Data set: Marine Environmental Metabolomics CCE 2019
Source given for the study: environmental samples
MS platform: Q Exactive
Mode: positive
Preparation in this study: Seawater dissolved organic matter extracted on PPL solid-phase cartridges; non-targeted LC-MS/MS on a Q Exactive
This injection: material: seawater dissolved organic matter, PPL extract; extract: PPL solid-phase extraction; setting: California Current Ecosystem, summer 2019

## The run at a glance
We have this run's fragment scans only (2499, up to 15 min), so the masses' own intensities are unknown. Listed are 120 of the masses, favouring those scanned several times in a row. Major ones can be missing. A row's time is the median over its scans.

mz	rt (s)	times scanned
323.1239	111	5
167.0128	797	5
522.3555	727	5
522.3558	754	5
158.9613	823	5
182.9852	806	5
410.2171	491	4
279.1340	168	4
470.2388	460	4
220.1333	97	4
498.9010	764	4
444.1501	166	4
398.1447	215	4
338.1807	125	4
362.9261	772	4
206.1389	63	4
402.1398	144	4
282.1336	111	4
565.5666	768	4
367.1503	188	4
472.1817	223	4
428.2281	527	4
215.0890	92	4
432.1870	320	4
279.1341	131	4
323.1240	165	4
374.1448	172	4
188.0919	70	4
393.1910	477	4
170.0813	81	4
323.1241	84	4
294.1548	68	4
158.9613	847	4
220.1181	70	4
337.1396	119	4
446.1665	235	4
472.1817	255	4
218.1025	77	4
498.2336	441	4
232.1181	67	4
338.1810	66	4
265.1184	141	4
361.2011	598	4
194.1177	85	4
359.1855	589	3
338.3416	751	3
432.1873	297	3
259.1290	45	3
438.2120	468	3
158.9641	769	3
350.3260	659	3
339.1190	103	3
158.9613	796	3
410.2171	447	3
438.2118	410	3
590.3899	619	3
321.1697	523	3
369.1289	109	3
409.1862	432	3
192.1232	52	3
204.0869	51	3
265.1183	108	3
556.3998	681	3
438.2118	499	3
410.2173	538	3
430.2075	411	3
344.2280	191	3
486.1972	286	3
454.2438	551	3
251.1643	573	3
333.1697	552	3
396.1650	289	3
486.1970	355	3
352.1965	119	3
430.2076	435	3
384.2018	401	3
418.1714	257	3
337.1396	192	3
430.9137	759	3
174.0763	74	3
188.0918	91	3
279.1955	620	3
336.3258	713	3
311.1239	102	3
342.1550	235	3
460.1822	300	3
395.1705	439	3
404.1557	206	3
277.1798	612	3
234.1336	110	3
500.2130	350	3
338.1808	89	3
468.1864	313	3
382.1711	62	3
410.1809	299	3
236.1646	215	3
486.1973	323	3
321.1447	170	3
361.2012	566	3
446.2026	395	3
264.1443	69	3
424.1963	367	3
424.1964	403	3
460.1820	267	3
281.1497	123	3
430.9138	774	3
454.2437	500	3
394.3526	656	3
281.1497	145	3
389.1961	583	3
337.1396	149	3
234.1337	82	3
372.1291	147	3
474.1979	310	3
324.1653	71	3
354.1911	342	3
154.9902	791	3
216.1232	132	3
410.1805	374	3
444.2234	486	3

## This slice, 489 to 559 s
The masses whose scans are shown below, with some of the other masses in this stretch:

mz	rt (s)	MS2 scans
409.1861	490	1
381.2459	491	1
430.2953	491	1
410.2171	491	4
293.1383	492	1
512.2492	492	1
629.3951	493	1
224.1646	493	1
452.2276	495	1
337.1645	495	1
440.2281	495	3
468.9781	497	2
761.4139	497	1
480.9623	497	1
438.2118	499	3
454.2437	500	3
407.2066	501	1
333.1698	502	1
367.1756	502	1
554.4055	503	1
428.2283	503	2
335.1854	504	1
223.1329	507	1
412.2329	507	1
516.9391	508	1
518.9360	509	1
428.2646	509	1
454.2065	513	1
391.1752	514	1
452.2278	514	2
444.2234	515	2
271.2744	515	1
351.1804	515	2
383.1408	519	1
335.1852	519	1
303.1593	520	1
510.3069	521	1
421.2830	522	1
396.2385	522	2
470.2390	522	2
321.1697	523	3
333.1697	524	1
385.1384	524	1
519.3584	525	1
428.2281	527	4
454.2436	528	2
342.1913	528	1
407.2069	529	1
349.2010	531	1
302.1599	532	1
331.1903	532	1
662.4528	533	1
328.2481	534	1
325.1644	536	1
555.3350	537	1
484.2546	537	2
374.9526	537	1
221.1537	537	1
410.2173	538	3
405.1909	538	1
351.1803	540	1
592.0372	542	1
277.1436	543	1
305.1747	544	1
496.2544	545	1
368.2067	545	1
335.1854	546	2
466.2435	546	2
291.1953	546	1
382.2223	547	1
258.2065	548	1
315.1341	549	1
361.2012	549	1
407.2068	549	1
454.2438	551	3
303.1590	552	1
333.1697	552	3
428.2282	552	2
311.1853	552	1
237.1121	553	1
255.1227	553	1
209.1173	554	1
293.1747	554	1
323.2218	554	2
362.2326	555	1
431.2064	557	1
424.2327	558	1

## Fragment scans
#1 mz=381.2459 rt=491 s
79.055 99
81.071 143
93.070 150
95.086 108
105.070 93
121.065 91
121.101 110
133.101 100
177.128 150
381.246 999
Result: Assigned ions: 177.128 C12H17O+, 93.070 C7H9+, 81.071 C6H9+. The ion is best explained as C22H37O3S+.

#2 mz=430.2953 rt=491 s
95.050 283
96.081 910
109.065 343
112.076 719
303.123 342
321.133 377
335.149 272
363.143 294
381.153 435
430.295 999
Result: The ion is C26H40NO4+. A better scan would help confirm this. (p = 0.96)

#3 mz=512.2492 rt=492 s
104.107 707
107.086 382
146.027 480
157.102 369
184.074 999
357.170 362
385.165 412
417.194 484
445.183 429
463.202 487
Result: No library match. No formula scored well. Small ions: 157.102 C12H13+, 107.086 C8H11+, 104.107 C5H14NO+.

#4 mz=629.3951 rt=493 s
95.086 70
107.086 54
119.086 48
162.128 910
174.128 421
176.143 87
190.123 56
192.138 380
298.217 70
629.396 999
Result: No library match. Formula candidates: C39H53N2O5+, score 0.44. Small ions: 174.128 C12H16N+, 162.128 C11H16N+, 119.086 C9H11+, 107.086 C8H11+, 95.086 C7H11+.

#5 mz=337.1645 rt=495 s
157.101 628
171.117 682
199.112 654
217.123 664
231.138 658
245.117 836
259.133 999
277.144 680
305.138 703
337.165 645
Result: Ion C18H25O6+, likely [M+H]+ of C18H24O6; structure open. (p = 0.87)

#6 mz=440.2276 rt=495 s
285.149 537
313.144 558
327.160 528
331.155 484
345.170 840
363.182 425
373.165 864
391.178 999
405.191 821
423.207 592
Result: Fragments: 405.191 C22H29O7+, 373.165 C21H25O6+, 345.170 C20H25O5+. Ion C22H34NO8+, likely [M+NH4]+ of C22H30O8; structure open. (p = 0.97)

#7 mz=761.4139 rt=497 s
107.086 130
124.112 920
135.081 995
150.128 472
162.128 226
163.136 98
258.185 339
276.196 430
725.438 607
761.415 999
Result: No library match. No formula scored well. Precursor loses HCl to 725.438. Small ions: 162.128 C11H16N+, 150.128 C10H16N+, 135.081 C9H11O+, 124.112 C8H14N+, 107.086 C8H11+.

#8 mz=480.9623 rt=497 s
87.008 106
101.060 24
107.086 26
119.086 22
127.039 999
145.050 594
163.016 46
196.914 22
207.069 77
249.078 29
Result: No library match. No formula scored well. Small ions: 127.039 C6H7O3+, 87.008 C3H3O3+.

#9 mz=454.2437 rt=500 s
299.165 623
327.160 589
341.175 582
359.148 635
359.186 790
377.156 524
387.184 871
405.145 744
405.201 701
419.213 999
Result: The ion is C23H36NO8+. A better scan would help confirm this.

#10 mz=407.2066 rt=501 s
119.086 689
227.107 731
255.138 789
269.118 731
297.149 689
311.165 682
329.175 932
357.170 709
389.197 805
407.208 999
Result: Assigned ions: 389.197 C22H29O6+, 329.175 C20H25O4+, 227.107 C15H15O2+. Ion C22H31O7+, likely [M+H]+ of C22H30O7; structure open. (p = 0.83)

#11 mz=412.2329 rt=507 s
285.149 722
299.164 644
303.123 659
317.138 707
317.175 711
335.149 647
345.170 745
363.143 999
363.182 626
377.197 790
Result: Fragment formulas: 377.197 C21H29O6+, 345.170 C20H25O5+. Ion C21H34NO7+, likely [M+NH4]+ of C21H30O7; structure open.

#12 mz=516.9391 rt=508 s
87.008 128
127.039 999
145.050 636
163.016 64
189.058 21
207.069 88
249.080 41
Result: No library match. No formula scored well. Small ions: 127.039 C6H7O3+, 87.008 C3H3O3+.

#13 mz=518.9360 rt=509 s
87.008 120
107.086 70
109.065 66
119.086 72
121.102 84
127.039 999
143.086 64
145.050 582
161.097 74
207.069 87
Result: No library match. No formula scored well. Small ions: 127.039 C6H7O3+, 121.102 C9H13+, 119.086 C9H11+, 107.086 C8H11+, 87.008 C3H3O3+.

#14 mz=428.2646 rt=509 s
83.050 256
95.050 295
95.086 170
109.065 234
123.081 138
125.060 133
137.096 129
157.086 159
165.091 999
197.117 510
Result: Assigned ions: 197.117 C11H17O3+, 165.091 C10H13O2+. Ion C22H38NO7+, likely [M+H]+ of C22H37NO7; structure open. (p = 0.89)

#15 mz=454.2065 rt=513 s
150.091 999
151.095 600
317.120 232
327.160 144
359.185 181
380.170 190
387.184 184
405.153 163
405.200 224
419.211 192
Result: The ion is C22H32NO9+. A better scan would help confirm this.

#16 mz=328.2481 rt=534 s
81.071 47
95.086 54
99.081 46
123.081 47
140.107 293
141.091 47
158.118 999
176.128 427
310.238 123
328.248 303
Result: Fragments: 176.128 C8H18NO3+, 158.118 C8H16NO2+, 140.107 C8H14NO+, 123.081 C8H11O+. Level 3: C18H33NO4 | [M+H]+ | CC(C)CC1NC(=O)CCCCCCCC(C)OC(=O)CC1O or isomer

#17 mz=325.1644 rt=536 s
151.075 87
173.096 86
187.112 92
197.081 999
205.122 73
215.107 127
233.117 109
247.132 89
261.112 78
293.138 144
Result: Assigned ions: 261.112 C15H17O4+, 215.107 C14H15O2+, 197.081 C10H13O4+, 187.112 C13H15O+, 173.096 C12H13O+, 151.075 C9H11O2+. Ion C17H25O6+, likely [M+H]+ of C17H24O6; structure open. (p = 0.96)

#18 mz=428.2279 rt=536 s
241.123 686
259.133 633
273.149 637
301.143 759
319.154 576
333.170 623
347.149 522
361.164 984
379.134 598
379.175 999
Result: Fragments: 379.175 C20H27O7+, 361.164 C20H25O6+, 301.143 C18H21O4+. Ion C21H34NO8+, likely [M+NH4]+ of C21H30O8; structure open. (p = 0.96)

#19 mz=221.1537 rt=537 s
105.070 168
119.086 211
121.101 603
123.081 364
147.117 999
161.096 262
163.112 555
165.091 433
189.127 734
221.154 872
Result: Peaks explained: 189.127 C13H17O+, 165.091 C10H13O2+, 163.112 C11H15O+, 147.117 C11H15+, 123.081 C8H11O+, 121.101 C9H13+. The ion is C14H21O2+. (p = 1.00)

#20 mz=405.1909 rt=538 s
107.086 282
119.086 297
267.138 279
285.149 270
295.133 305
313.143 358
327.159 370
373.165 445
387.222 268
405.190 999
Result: Assigned product ions: 373.165 C21H25O6+, 313.143 C19H21O4+, 119.086 C9H11+. The ion is C22H29O7+. (p = 1.00)

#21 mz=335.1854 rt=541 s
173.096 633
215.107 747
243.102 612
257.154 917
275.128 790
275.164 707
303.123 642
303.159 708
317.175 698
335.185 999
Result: Fragment formulas: 317.175 C19H25O4+, 303.159 C18H23O4+, 275.164 C17H23O3+, 275.128 C16H19O4+, 257.154 C17H21O2+, 215.107 C14H15O2+. The ion is C19H27O5+. (p = 1.00)

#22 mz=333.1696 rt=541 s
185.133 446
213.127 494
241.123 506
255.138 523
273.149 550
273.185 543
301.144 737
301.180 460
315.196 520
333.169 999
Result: Fragments: 301.144 C18H21O4+, 273.149 C17H21O3+, 255.138 C17H19O2+, 241.123 C16H17O2+, 213.127 C15H17O+, 185.133 C14H17+. The ion is C19H25O5+. (p = 1.00)

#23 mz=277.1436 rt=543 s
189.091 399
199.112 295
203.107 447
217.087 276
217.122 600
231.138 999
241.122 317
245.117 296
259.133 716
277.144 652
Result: Assigned ions: 259.133 C16H19O3+, 231.138 C15H19O2+, 217.122 C14H17O2+, 203.107 C13H15O2+. The ion is C16H21O4+. (p = 1.00)

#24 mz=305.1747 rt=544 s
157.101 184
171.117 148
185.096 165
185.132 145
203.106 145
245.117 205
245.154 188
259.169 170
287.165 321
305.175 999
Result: Assigned ions: 287.165 C18H23O3+, 245.154 C16H21O2+. The ion is C18H25O4+. (p = 1.00)

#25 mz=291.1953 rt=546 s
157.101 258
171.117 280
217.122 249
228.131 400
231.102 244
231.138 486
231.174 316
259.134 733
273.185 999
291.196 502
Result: The ion is C18H27O3+. (p = 1.00)

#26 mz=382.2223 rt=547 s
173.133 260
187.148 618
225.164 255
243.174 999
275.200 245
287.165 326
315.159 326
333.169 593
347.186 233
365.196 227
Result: Fragment formulas: 243.174 C17H23O+, 187.148 C14H19+. Ion C20H32NO6+, likely [M+NH4]+ of C20H28O6; structure open. (p = 0.99)

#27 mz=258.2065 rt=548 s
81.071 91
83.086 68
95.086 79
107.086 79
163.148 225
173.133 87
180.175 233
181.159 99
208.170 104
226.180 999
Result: Fragments: 226.180 C13H24NO2+, 208.170 C13H22NO+, 181.159 C12H21O+, 180.175 C12H22N+, 163.148 C12H19+, 81.071 C6H9+. The ion is C14H28NO3+. (p = 1.00) Likely class: Fatty Acyls.

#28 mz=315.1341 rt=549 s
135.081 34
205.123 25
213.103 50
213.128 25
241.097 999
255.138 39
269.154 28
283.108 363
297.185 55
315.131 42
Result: Ion C17H19N2O4+, likely [M+H]+ of C17H18N2O4; structure open. (p = 0.92)

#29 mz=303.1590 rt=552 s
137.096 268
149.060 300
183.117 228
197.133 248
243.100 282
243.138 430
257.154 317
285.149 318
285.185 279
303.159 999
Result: Fragment formulas: 285.149 C18H21O3+, 257.154 C17H21O2+, 243.138 C16H19O2+, 149.060 C9H9O2+. The ion is C18H23O4+. (p = 1.00)

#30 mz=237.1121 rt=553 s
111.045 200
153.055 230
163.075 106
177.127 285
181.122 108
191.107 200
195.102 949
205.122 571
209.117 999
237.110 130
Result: Assigned ions: 209.117 C12H17O3+, 195.102 C11H15O3+. The ion is C13H17O4+. (p = 0.99)

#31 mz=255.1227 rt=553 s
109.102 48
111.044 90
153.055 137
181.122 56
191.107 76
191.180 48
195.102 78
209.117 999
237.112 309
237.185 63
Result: Fragment formulas: 237.112 C13H17O4+, 209.117 C12H17O3+, 153.055 C8H9O3+. Ion C13H19O5+, likely [M+H]+ of C13H18O5; structure open. (p = 0.98)

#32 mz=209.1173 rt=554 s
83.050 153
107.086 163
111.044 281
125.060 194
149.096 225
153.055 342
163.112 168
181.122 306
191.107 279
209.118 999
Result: Fragment formulas: 181.122 C11H17O2+, 153.055 C8H9O3+. The ion is C12H17O3+. (p = 1.00)

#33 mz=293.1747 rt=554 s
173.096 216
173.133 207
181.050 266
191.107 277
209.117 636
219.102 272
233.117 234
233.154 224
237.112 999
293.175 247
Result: Assigned product ions: 237.112 C13H17O4+, 209.117 C12H17O3+. Ion C17H25O4+, likely [M+H]+ of C17H24O4; structure open. (p = 0.75)

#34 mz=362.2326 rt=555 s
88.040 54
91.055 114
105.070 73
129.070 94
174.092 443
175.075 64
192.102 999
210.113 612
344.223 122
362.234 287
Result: Assigned ions: 210.113 C11H16NO3+, 192.102 C11H14NO2+. The ion is C21H32NO4+. (p = 0.99)

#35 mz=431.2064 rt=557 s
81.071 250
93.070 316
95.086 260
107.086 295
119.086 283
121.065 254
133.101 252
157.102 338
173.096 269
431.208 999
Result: Fragment formulas: 173.096 C12H13O+, 157.102 C12H13+, 119.086 C9H11+, 107.086 C8H11+, 95.086 C7H11+, 93.070 C7H9+. The ion is C24H31O7+. (p = 0.97).
Chance of each structure for C24H30O7 [M+H]+: COC(=O)C1CC23OC2C(=O)CCC3(C)C23OC2CC2(C)C(CCC24CCC(=O)O4)C13, p=0.07; COC(=O)C1C(O)C2=CC(=O)CCC2(C)C23OC2CC2(C)C(CCC24CCC(=O)O4)C13, p=0.04; COC(=O)C1CC2=CC(=O)CCC2(C)C23OC2CC2(C)C(CCC24CC(O)C(=O)O4)C13, p=0.03; something else, p=0.86

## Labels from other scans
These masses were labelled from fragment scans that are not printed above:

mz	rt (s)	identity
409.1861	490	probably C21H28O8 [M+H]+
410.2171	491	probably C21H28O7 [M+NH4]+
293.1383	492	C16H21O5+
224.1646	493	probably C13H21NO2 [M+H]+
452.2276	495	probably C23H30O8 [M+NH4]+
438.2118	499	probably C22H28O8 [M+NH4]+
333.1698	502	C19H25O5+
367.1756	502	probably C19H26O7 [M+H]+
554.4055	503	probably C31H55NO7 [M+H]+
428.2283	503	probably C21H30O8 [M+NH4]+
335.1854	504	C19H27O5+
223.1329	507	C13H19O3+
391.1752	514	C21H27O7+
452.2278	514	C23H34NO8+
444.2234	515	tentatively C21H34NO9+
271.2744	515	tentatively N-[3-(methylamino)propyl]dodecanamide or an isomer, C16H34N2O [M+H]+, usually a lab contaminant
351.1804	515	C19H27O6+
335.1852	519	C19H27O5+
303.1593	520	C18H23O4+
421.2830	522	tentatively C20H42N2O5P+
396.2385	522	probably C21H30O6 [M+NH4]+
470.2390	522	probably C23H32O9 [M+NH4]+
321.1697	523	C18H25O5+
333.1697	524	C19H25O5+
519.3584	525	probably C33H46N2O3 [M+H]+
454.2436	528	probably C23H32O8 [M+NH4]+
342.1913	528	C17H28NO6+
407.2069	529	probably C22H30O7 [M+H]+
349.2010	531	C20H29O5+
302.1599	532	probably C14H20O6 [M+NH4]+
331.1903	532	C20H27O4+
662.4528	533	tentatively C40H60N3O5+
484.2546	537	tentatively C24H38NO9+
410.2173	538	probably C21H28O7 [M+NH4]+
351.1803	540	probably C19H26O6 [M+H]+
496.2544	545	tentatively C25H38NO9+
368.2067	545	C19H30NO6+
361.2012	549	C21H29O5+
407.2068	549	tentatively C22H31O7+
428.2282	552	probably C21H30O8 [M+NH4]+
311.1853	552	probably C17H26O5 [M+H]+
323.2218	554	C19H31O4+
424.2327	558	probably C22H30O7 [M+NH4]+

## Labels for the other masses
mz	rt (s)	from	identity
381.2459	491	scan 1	C22H37O3S+
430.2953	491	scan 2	probably C26H40NO4+
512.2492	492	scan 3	unknown
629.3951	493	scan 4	unknown
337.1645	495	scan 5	probably C18H24O6 [M+H]+
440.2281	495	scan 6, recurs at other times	probably C22H30O8 [M+NH4]+ (perhaps background, or a peak's tail)
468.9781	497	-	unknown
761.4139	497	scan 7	unknown
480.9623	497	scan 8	unknown
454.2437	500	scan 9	probably C23H36NO8+
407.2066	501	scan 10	probably C22H30O7 [M+H]+
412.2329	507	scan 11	probably C21H30O7 [M+NH4]+
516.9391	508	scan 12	unknown
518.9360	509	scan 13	unknown
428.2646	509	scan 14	probably C22H37NO7 [M+H]+
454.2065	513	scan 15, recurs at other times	probably C22H32NO9+ (perhaps background, or a peak's tail)
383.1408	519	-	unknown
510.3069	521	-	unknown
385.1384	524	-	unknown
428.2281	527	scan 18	probably C21H30O8 [M+NH4]+
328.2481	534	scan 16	tentatively CC(C)CC1NC(=O)CCCCCCCC(C)OC(=O)CC1O or an isomer, C18H33NO4 [M+H]+
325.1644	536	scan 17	probably C17H24O6 [M+H]+
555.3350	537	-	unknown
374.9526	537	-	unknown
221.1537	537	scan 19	C14H21O2+
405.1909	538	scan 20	C22H29O7+
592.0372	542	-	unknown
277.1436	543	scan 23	C16H21O4+
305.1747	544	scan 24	C18H25O4+
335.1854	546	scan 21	C19H27O5+
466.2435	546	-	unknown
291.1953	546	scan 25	C18H27O3+
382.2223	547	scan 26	probably C20H28O6 [M+NH4]+
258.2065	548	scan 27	C14H28NO3+
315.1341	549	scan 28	probably C17H18N2O4 [M+H]+
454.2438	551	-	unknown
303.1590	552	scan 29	C18H23O4+
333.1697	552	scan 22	C19H25O5+
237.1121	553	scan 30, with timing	probably [M+H-H2O]+ of the molecule that gives 255.1227 (C13H18O5)
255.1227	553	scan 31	probably C13H18O5 [M+H]+
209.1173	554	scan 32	C12H17O3+
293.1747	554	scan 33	probably C17H24O4 [M+H]+
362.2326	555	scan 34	C21H32NO4+
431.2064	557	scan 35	C24H31O7+

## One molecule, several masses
- At 553 s, 2 masses probably come from one molecule, C13H18O5: 255.1227 [M+H]+ and 237.1121 [M+H-H2O]+.